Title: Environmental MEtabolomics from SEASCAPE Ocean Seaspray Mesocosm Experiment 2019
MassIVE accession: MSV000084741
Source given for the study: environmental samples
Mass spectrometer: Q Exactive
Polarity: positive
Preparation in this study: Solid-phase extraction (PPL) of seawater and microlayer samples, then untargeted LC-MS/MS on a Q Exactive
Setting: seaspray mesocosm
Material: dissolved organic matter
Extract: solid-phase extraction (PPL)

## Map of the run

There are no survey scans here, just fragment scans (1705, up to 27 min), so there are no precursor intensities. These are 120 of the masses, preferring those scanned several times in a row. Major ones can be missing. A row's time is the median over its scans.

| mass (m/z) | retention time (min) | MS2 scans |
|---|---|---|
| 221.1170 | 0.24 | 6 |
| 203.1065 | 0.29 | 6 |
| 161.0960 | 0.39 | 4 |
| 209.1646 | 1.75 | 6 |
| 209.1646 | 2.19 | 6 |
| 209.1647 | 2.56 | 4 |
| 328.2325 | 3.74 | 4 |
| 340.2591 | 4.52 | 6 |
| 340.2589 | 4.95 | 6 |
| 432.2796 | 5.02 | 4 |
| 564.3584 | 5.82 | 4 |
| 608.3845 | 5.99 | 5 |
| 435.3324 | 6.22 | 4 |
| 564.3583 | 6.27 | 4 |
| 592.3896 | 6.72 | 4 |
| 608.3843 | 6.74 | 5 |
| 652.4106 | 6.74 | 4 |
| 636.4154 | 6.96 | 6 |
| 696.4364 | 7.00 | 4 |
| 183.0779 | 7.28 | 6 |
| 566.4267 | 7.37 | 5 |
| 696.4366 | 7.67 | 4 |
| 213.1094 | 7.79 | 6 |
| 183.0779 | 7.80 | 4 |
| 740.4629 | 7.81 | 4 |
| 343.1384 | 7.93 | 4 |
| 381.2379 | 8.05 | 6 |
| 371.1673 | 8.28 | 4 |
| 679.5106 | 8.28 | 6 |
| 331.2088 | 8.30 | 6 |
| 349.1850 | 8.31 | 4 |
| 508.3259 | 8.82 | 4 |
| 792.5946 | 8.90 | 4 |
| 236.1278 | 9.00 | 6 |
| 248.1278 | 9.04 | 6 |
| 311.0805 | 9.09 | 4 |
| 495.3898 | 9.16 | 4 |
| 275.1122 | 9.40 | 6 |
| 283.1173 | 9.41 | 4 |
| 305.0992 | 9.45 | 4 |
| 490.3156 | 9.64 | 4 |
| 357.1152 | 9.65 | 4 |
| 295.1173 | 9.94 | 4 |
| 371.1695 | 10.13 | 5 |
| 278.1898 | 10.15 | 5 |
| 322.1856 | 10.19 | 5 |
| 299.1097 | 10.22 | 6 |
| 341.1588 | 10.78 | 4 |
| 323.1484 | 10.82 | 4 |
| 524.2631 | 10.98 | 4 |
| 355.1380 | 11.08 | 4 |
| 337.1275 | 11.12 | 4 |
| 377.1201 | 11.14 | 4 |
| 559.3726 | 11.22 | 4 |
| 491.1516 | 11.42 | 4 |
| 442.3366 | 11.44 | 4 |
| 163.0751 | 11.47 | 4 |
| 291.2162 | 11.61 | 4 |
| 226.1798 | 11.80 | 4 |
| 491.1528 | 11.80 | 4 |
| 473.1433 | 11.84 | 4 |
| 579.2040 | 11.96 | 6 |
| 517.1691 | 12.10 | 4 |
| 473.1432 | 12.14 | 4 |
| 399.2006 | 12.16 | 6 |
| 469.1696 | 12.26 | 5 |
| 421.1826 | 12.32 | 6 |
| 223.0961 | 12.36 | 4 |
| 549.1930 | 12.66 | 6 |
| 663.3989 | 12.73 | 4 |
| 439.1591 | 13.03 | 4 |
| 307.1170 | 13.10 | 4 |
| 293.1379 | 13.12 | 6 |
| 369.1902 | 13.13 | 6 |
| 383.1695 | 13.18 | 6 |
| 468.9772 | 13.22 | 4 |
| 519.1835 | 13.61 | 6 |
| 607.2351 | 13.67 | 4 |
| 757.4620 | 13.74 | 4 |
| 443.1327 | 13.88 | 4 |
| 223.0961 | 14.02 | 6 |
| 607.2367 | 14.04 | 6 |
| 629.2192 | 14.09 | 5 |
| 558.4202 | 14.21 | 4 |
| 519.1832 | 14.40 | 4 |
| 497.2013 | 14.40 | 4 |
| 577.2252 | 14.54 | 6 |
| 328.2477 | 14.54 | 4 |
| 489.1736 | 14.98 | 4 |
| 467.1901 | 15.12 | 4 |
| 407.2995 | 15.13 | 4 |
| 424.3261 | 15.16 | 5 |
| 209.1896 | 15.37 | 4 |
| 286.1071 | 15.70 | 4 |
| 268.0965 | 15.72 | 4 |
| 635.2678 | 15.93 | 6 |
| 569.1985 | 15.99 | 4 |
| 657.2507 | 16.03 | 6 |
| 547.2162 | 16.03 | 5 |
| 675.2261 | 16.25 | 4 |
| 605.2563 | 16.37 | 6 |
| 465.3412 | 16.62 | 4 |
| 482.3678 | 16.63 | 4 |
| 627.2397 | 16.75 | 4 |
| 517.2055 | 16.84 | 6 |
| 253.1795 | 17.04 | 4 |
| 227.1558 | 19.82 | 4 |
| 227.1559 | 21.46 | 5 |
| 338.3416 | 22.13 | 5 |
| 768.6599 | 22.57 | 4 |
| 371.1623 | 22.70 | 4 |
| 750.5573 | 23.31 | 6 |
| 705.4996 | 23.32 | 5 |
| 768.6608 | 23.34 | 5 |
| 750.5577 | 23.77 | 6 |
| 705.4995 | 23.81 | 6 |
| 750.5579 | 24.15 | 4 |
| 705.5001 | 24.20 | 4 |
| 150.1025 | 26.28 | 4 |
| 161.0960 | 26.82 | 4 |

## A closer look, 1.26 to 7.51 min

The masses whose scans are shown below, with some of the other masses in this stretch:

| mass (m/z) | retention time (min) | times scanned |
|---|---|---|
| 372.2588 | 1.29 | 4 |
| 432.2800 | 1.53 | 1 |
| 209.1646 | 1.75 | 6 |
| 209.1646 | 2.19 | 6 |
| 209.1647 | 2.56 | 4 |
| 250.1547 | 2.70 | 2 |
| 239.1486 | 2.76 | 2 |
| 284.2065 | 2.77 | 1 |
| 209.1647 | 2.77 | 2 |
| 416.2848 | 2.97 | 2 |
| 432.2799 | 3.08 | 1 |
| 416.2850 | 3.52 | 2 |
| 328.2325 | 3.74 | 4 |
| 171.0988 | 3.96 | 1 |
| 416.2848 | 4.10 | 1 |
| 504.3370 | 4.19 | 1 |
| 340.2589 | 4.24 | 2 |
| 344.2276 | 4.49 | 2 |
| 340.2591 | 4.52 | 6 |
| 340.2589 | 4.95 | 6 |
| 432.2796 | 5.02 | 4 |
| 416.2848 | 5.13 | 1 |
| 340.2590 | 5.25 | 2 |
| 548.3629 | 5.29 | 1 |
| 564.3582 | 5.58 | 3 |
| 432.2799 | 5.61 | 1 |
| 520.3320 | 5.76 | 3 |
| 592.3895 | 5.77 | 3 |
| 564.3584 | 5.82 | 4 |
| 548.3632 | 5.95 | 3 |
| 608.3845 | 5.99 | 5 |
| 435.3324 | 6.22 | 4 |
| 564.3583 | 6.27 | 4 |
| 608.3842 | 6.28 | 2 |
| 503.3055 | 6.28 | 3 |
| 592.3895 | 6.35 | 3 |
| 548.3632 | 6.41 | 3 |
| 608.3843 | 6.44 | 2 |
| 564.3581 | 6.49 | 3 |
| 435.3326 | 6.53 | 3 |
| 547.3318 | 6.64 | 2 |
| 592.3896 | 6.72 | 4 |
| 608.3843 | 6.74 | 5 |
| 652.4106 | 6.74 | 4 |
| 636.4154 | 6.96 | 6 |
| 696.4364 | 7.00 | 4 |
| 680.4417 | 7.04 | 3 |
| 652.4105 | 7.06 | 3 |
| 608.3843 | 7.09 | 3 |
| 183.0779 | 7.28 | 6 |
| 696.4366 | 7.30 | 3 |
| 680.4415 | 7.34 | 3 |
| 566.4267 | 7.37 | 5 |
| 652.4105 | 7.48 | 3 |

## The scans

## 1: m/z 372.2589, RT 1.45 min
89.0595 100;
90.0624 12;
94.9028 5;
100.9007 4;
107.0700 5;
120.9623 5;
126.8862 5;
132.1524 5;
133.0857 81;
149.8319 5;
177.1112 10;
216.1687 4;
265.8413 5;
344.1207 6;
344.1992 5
Likely formula C16H34O8 ([M+NH4]+, ion C16H38NO8+). A better scan would help confirm this.
Annotated peaks:
- 177.1112: C8H17O4+
- 133.0857: C6H13O3+
- 107.0700: C4H11O3+
- 89.0595: C4H9O2+
Possible structures for C16H34O8 [M+NH4]+ (probability):
- CCOCCOCCOCCOCCOCCOCCOCCO (0.10)
- other (0.90)

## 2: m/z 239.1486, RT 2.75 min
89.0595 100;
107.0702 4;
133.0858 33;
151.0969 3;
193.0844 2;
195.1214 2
Likely pentaethylene glycol, OCCOCCOCCOCCOCCO (C10H22O6, [M+H]+). Likely class: Organooxygen compounds.
Annotated peaks:
- 133.0858: C6H13O3+ (*CCOCCOCCO)
- 107.0702: C4H11O3+ (*OCCOCCO)
- 89.0595: C4H9O2+ (*CCOCCO)
Possible structures for C10H22O6 [M+H]+ (probability):
- pentaethylene glycol, OCCOCCOCCOCCOCCO (0.89)
- other (0.11)

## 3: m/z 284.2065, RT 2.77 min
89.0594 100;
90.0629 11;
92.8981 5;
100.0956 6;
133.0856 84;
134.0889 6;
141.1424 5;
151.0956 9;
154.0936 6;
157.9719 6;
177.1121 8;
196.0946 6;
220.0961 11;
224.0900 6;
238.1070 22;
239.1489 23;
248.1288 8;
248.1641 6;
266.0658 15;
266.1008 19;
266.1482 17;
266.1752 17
Likely formula C12H26O6 ([M+NH4]+, ion C12H30NO6+). Likely class: Organooxygen compounds.
Annotated peaks:
- 239.1489: C10H23O6+ loss of C2H7N
- 151.0956: C6H15O4+ loss of C6H15NO2
- 133.0856: C6H13O3+
- 89.0594: C4H9O2+
Possible structures for C12H26O6 [M+NH4]+ (probability):
- 3,6,9,12,15-Pentaoxaheptadecan-1-ol, CCOCCOCCOCCOCCOCCO (0.41)
- other (0.59)

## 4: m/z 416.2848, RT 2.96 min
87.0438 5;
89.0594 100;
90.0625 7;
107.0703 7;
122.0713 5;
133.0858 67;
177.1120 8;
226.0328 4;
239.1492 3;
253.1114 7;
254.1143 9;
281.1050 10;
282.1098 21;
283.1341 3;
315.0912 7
Likely formula C18H38O9 ([M+NH4]+, ion C18H42NO9+). Likely class: Organooxygen compounds.
Annotated peaks:
- 177.1120: C8H17O4+
- 133.0858: C6H13O3+
- 107.0703: C4H11O3+
- 89.0594: C4H9O2+
- 87.0438: C4H7O2+
Possible structures for C18H38O9 [M+NH4]+ (probability):
- 3,6,9,12,15,18,21,24-octaoxahexacosan-1-ol, CCOCCOCCOCCOCCOCCOCCOCCOCCO (0.22)
- OCCOCCOCCOCCCCOCCOCCOCCOCCO (0.11)
- other (0.67)

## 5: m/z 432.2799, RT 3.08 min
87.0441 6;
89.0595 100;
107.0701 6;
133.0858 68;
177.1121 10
Likely Nonaethylene glycol, OCCOCCOCCOCCOCCOCCOCCOCCOCCO (C18H38O10, [M+NH4]+). Likely class: Organooxygen compounds.
Annotated peaks:
- 177.1121: C8H17O4+ (*CCOCCOCCOCCO)
- 133.0858: C6H13O3+ (*CCOCCOCCO)
- 107.0701: C4H11O3+ (*OCCOCCO)
- 89.0595: C4H9O2+ (*CCOCCO)
- 87.0441: C4H7O2+
Possible structures for C18H38O10 [M+NH4]+ (probability):
- Nonaethylene glycol, OCCOCCOCCOCCOCCOCCOCCOCCOCCO (0.87)
- other (0.13)

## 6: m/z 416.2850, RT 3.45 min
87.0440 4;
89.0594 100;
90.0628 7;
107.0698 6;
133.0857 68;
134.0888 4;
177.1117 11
Likely formula C18H38O9 ([M+NH4]+, ion C18H42NO9+).
Annotated peaks:
- 177.1117: C8H17O4+
- 133.0857: C6H13O3+
- 107.0698: C4H11O3+
- 89.0594: C4H9O2+
- 87.0440: C4H7O2+
Possible structures for C18H38O9 [M+NH4]+ (probability):
- 3,6,9,12,15,18,21,24-octaoxahexacosan-1-ol, CCOCCOCCOCCOCCOCCOCCOCCOCCO (0.41)
- other (0.59)

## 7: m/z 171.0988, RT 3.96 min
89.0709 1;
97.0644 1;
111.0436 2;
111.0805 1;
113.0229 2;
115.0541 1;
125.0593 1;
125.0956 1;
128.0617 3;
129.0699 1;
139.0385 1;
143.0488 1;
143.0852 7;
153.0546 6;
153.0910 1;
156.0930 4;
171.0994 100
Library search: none. Formula: undetermined. Low-mass fragments fit 125.0593 C7H9O2+, 111.0436 C6H7O2+, 97.0644 C6H9O+.

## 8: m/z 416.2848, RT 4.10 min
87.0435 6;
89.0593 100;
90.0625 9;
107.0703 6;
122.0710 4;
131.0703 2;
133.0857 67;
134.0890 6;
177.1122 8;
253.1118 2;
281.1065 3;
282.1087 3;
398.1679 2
Likely formula C18H38O9 ([M+NH4]+, ion C18H42NO9+). Likely class: Organooxygen compounds.
Annotated peaks:
- 177.1122: C8H17O4+
- 133.0857: C6H13O3+
- 107.0703: C4H11O3+
- 89.0593: C4H9O2+
- 87.0435: C4H7O2+
Possible structures for C18H38O9 [M+NH4]+ (probability):
- 3,6,9,12,15,18,21,24-octaoxahexacosan-1-ol, CCOCCOCCOCCOCCOCCOCCOCCOCCO (0.22)
- OCCOCCOCCOCCCCOCCOCCOCCOCCO (0.11)
- other (0.67)

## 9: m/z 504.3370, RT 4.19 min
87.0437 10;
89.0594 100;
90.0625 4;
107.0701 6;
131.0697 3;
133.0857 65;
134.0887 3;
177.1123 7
Likely formula C22H46O11 ([M+NH4]+, ion C22H50NO11+). Likely class: Organooxygen compounds.
Annotated peaks:
- 177.1123: C8H17O4+
- 133.0857: C6H13O3+
- 107.0701: C4H11O3+
- 89.0594: C4H9O2+
- 87.0437: C4H7O2+
Possible structures for C22H46O11 [M+NH4]+ (probability):
- CCOCCOCCOCCOCCOCCOCCOCCOCCOCCOCCO (0.10)
- OCCOCCOCCOCCOCCCCOCCOCCOCCOCCOCCO (0.07)
- other (0.83)

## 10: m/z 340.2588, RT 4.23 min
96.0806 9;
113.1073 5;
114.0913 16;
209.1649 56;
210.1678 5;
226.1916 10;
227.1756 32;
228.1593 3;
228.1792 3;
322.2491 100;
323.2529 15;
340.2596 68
Likely O=C1CCCCCNC(=O)CCCCCNC(=O)CCCCCN1 (C18H33N3O3, [M+H]+). Likely class: Lactams.
Annotated peaks:
- 340.2596: precursor
- 322.2491: C18H32N3O2+ loss of H2O
- 227.1756: C12H23N2O2+ loss of C6H11NO
- 226.1916: C12H24N3O+ loss of C6H10O2
- 209.1649: C12H21N2O+ loss of C6H13NO2
- 114.0913: C6H12NO+
- 113.1073: C6H13N2+
- 96.0806: C6H10N+
Possible structures for C18H33N3O3 [M+H]+ (probability):
- O=C1CCCCCNC(=O)CCCCCNC(=O)CCCCCN1 (0.75)
- other (0.25)

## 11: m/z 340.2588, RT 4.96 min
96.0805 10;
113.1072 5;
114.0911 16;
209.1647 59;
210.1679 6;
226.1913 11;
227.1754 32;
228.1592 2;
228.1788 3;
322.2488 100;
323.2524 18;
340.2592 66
Likely O=C1CCCCCNC(=O)CCCCCNC(=O)CCCCCN1 (C18H33N3O3, [M+H]+). Likely class: Lactams.
Annotated peaks:
- 340.2592: precursor
- 322.2488: C18H32N3O2+ loss of H2O
- 227.1754: C12H23N2O2+ loss of C6H11NO
- 226.1913: C12H24N3O+ loss of C6H10O2
- 209.1647: C12H21N2O+ loss of C6H13NO2
- 114.0911: C6H12NO+
- 113.1072: C6H13N2+
- 96.0805: C6H10N+
Possible structures for C18H33N3O3 [M+H]+ (probability):
- O=C1CCCCCNC(=O)CCCCCNC(=O)CCCCCN1 (0.75)
- other (0.25)

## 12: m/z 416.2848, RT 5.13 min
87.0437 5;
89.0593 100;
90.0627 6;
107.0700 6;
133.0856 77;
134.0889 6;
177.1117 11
Likely formula C18H38O9 ([M+NH4]+, ion C18H42NO9+). Likely class: Organooxygen compounds.
Annotated peaks:
- 177.1117: C8H17O4+
- 133.0856: C6H13O3+
- 107.0700: C4H11O3+
- 89.0593: C4H9O2+
- 87.0437: C4H7O2+
Possible structures for C18H38O9 [M+NH4]+ (probability):
- 3,6,9,12,15,18,21,24-octaoxahexacosan-1-ol, CCOCCOCCOCCOCCOCCOCCOCCOCCO (0.41)
- other (0.59)

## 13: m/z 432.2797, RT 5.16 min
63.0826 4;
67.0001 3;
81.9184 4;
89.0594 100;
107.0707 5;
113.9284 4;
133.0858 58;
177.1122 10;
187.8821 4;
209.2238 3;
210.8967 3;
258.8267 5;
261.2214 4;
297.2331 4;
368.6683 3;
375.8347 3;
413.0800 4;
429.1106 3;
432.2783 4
Likely Nonaethylene glycol, OCCOCCOCCOCCOCCOCCOCCOCCOCCO (C18H38O10, [M+NH4]+). Likely class: Organooxygen compounds. A better scan would help confirm this.
Annotated peaks:
- 432.2783: precursor
- 177.1122: C8H17O4+ (*CCOCCOCCOCCO)
- 133.0858: C6H13O3+ (*CCOCCOCCO)
- 107.0707: C4H11O3+ (*OCCOCCO)
- 89.0594: C4H9O2+ (*CCOCCO)
Possible structures for C18H38O10 [M+NH4]+ (probability):
- Nonaethylene glycol, OCCOCCOCCOCCOCCOCCOCCOCCOCCO (0.72)
- other (0.28)

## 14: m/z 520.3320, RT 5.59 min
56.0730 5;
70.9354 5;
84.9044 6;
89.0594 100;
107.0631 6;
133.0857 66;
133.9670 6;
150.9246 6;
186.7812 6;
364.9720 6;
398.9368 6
Likely undecaethylene glycol, OCCOCCOCCOCCOCCOCCOCCOCCOCCOCCOCCO (C22H46O12, [M+NH4]+). Likely class: Organooxygen compounds. A better scan would help confirm this.
Annotated peaks:
- 133.0857: C6H13O3+ (*CCOCCOCCO)
- 89.0594: C4H9O2+ (*CCOCCO)
Possible structures for C22H46O12 [M+NH4]+ (probability):
- undecaethylene glycol, OCCOCCOCCOCCOCCOCCOCCOCCOCCOCCOCCO (0.90)
- other (0.10)

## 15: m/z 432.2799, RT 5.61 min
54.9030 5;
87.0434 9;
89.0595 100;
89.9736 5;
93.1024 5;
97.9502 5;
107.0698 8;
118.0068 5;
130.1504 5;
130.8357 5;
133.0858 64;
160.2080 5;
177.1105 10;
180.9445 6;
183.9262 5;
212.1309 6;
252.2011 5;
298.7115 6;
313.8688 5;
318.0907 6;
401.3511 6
Ion formula probably C18H42NO10+. A better scan would help confirm this.
Annotated peaks:
- 133.0858: C6H13O3+
- 107.0698: C4H11O3+
- 89.0595: C4H9O2+
- 87.0434: C4H7O2+

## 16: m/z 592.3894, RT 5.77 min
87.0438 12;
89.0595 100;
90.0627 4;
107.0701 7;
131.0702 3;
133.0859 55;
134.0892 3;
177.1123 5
Likely formula C26H54O13 ([M+NH4]+, ion C26H58NO13+).
Annotated peaks:
- 177.1123: C8H17O4+
- 133.0859: C6H13O3+
- 107.0701: C4H11O3+
- 89.0595: C4H9O2+
- 87.0438: C4H7O2+
Possible structures for C26H54O13 [M+NH4]+ (probability):
- CCOCCOCCOCCOCCOCCOCCOCCOCCOCCOCCOCCOCCO (0.43)
- OCCOCCOCCOCCOCCOCCCCOCCOCCOCCOCCOCCOCCO (0.05)
- other (0.52)

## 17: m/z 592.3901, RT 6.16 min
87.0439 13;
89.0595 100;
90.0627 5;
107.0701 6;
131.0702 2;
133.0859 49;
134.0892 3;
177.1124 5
Likely formula C26H54O13 ([M+NH4]+, ion C26H58NO13+). Likely class: Organooxygen compounds.
Annotated peaks:
- 177.1124: C8H17O4+
- 133.0859: C6H13O3+
- 107.0701: C4H11O3+
- 89.0595: C4H9O2+
- 87.0439: C4H7O2+
Possible structures for C26H54O13 [M+NH4]+ (probability):
- CCOCCOCCOCCOCCOCCOCCOCCOCCOCCOCCOCCOCCO (0.43)
- OCCOCCOCCOCCOCCOCCCCOCCOCCOCCOCCOCCOCCO (0.05)
- other (0.52)

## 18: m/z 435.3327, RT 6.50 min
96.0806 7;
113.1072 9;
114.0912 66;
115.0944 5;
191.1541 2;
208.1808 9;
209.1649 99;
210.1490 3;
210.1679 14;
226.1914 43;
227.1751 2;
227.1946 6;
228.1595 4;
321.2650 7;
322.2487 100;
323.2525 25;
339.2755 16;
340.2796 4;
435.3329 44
Ion formula probably C24H43N4O3+.
Annotated peaks:
- 435.3329: precursor
- 339.2755: C18H35N4O2+ loss of C6H8O
- 322.2487: C18H32N3O2+ loss of C6H11NO
- 321.2650: C18H33N4O+ loss of C6H10O2
- 226.1914: C12H24N3O+
- 209.1649: C12H21N2O+
- 208.1808: C12H22N3+
- 114.0912: C6H12NO+
- 113.1072: C6H13N2+
- 96.0806: C6H10N+

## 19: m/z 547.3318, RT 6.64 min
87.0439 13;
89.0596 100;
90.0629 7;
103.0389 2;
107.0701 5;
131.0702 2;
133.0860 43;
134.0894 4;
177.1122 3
Likely dodecaethylene glycol, OCCOCCOCCOCCOCCOCCOCCOCCOCCOCCOCCOCCO (C24H50O13, [M+H]+). Likely class: Organooxygen compounds.
Annotated peaks:
- 133.0860: C6H13O3+ (*CCOCCOCCO)
- 107.0701: C4H11O3+ (*OCCOCCO)
- 89.0596: C4H9O2+ (*CCOCCO)
- 87.0439: C4H7O2+
Possible structures for C24H50O13 [M+H]+ (probability):
- dodecaethylene glycol, OCCOCCOCCOCCOCCOCCOCCOCCOCCOCCOCCOCCO (0.84)
- other (0.16)

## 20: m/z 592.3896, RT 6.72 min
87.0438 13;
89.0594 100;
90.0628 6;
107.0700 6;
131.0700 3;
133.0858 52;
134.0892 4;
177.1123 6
Likely formula C26H54O13 ([M+NH4]+, ion C26H58NO13+).
Annotated peaks:
- 177.1123: C8H17O4+
- 133.0858: C6H13O3+
- 107.0700: C4H11O3+
- 89.0594: C4H9O2+
- 87.0438: C4H7O2+
Possible structures for C26H54O13 [M+NH4]+ (probability):
- CCOCCOCCOCCOCCOCCOCCOCCOCCOCCOCCOCCOCCO (0.43)
- OCCOCCOCCOCCOCCOCCCCOCCOCCOCCOCCOCCOCCO (0.05)
- other (0.52)

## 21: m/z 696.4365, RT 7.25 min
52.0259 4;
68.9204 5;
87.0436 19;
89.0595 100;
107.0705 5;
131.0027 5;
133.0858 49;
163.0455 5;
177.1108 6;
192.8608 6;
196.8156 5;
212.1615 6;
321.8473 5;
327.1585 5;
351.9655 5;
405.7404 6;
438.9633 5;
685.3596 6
Ion formula probably C30H66NO16+. This ion alone may not settle the call.
Annotated peaks:
- 327.1585: C20H23O4+
- 133.0858: C6H13O3+
- 107.0705: C4H11O3+
- 89.0595: C4H9O2+
- 87.0436: C4H7O2+

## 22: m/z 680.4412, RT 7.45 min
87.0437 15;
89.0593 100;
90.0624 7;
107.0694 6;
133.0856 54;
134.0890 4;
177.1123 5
Likely formula C30H62O15 ([M+NH4]+, ion C30H66NO15+). Likely class: Organooxygen compounds.
Annotated peaks:
- 177.1123: C8H17O4+
- 133.0856: C6H13O3+
- 107.0694: C4H11O3+
- 89.0593: C4H9O2+
- 87.0437: C4H7O2+
Possible structures for C30H62O15 [M+NH4]+ (probability):
- CCOCCOCCOCCOCCOCCOCCOCCOCCOCCOCCOCCOCCOCCOCCO (0.43)
- OCCOCCOCCOCCOCCOCCOCCCCOCCOCCOCCOCCOCCOCCOCCO (0.17)
- other (0.40)

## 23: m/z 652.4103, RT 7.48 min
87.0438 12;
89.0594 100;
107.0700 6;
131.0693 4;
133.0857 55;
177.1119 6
Likely HO-PEG14-OH, OCCOCCOCCOCCOCCOCCOCCOCCOCCOCCOCCOCCOCCOCCO (C28H58O15, [M+NH4]+). Likely class: Organooxygen compounds.
Annotated peaks:
- 177.1119: C8H17O4+ (*CCOCCOCCOCCO)
- 133.0857: C6H13O3+ (*CCOCCOCCO)
- 107.0700: C4H11O3+ (*OCCOCCO)
- 89.0594: C4H9O2+ (*CCOCCO)
- 87.0438: C4H7O2+
Possible structures for C28H58O15 [M+NH4]+ (probability):
- HO-PEG14-OH, OCCOCCOCCOCCOCCOCCOCCOCCOCCOCCOCCOCCOCCOCCO (0.86)
- other (0.14)

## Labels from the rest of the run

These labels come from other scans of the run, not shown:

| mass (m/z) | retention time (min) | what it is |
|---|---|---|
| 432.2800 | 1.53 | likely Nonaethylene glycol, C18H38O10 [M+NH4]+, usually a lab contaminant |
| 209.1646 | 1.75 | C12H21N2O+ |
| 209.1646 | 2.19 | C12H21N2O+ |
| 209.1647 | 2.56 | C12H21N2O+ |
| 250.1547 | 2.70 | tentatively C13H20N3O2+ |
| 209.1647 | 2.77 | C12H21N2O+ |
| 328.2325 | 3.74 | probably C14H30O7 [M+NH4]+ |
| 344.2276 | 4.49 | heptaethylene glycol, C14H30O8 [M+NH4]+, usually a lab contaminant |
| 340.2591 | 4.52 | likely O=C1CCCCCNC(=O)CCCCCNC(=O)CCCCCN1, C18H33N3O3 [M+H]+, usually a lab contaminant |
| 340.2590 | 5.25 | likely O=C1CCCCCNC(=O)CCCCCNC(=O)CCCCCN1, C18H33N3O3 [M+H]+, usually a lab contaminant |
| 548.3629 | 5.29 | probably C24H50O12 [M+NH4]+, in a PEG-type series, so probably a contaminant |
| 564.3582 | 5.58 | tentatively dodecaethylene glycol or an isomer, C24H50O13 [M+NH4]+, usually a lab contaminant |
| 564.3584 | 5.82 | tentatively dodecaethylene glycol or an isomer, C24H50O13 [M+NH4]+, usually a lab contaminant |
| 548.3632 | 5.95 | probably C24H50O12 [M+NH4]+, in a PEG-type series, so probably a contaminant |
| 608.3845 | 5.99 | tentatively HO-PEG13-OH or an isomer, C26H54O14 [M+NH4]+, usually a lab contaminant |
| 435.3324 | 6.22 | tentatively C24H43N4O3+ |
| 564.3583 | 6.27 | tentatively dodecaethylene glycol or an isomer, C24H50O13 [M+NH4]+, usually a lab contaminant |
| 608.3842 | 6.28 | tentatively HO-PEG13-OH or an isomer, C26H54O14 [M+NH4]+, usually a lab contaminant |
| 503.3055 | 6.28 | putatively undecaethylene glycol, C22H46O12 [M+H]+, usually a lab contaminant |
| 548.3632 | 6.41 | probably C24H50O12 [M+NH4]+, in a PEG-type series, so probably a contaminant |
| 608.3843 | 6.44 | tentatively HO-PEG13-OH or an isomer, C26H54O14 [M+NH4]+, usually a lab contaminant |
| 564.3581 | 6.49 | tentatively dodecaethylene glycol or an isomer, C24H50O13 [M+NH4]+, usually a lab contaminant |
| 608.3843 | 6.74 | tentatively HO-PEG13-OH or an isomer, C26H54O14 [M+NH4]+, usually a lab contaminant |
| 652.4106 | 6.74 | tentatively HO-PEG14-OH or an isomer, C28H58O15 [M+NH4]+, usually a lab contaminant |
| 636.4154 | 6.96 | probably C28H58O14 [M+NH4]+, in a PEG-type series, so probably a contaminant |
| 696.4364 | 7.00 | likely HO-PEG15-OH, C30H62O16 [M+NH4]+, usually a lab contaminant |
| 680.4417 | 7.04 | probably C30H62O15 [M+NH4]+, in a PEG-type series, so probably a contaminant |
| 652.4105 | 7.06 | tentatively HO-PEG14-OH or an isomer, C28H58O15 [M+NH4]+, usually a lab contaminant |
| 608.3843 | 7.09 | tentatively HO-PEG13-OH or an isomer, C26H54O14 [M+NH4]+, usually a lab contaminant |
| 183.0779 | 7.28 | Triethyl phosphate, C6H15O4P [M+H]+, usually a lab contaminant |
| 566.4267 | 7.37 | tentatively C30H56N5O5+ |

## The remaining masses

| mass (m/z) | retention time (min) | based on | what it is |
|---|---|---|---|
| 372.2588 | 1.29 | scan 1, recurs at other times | probably C16H34O8 [M+NH4]+ (perhaps background, or a peak's tail) |
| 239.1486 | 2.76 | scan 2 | likely pentaethylene glycol, C10H22O6 [M+H]+, usually a lab contaminant |
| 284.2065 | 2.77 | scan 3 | probably C12H26O6 [M+NH4]+ |
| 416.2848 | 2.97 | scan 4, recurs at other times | probably C18H38O9 [M+NH4]+ (perhaps background, or a peak's tail) |
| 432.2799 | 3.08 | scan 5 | likely Nonaethylene glycol, C18H38O10 [M+NH4]+, usually a lab contaminant |
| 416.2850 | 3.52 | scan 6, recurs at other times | probably C18H38O9 [M+NH4]+ (perhaps background, or a peak's tail) |
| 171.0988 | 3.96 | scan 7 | no label |
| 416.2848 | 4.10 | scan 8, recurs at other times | probably C18H38O9 [M+NH4]+ (perhaps background, or a peak's tail) |
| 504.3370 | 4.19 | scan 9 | probably C22H46O11 [M+NH4]+ |
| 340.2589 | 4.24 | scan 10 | likely O=C1CCCCCNC(=O)CCCCCNC(=O)CCCCCN1, C18H33N3O3 [M+H]+, usually a lab contaminant |
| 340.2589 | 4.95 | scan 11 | likely O=C1CCCCCNC(=O)CCCCCNC(=O)CCCCCN1, C18H33N3O3 [M+H]+, usually a lab contaminant |
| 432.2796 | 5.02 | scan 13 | likely Nonaethylene glycol, C18H38O10 [M+NH4]+, usually a lab contaminant |
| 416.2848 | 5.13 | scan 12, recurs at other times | probably C18H38O9 [M+NH4]+ (perhaps background, or a peak's tail) |
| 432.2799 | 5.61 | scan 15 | tentatively C18H42NO10+ |
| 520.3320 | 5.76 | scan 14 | likely undecaethylene glycol, C22H46O12 [M+NH4]+, usually a lab contaminant |
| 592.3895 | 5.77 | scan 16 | probably C26H54O13 [M+NH4]+, in a PEG-type series, so probably a contaminant |
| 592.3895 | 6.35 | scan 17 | probably C26H54O13 [M+NH4]+, in a PEG-type series, so probably a contaminant |
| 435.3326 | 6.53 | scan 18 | tentatively C24H43N4O3+ |
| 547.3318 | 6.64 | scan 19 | likely dodecaethylene glycol, C24H50O13 [M+H]+, usually a lab contaminant |
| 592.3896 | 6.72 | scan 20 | probably C26H54O13 [M+NH4]+, in a PEG-type series, so probably a contaminant |
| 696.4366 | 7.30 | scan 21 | tentatively C30H66NO16+, in a PEG-type series, so probably a contaminant |
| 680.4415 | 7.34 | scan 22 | probably C30H62O15 [M+NH4]+, in a PEG-type series, so probably a contaminant |
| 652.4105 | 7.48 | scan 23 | likely HO-PEG14-OH, C28H58O15 [M+NH4]+, usually a lab contaminant |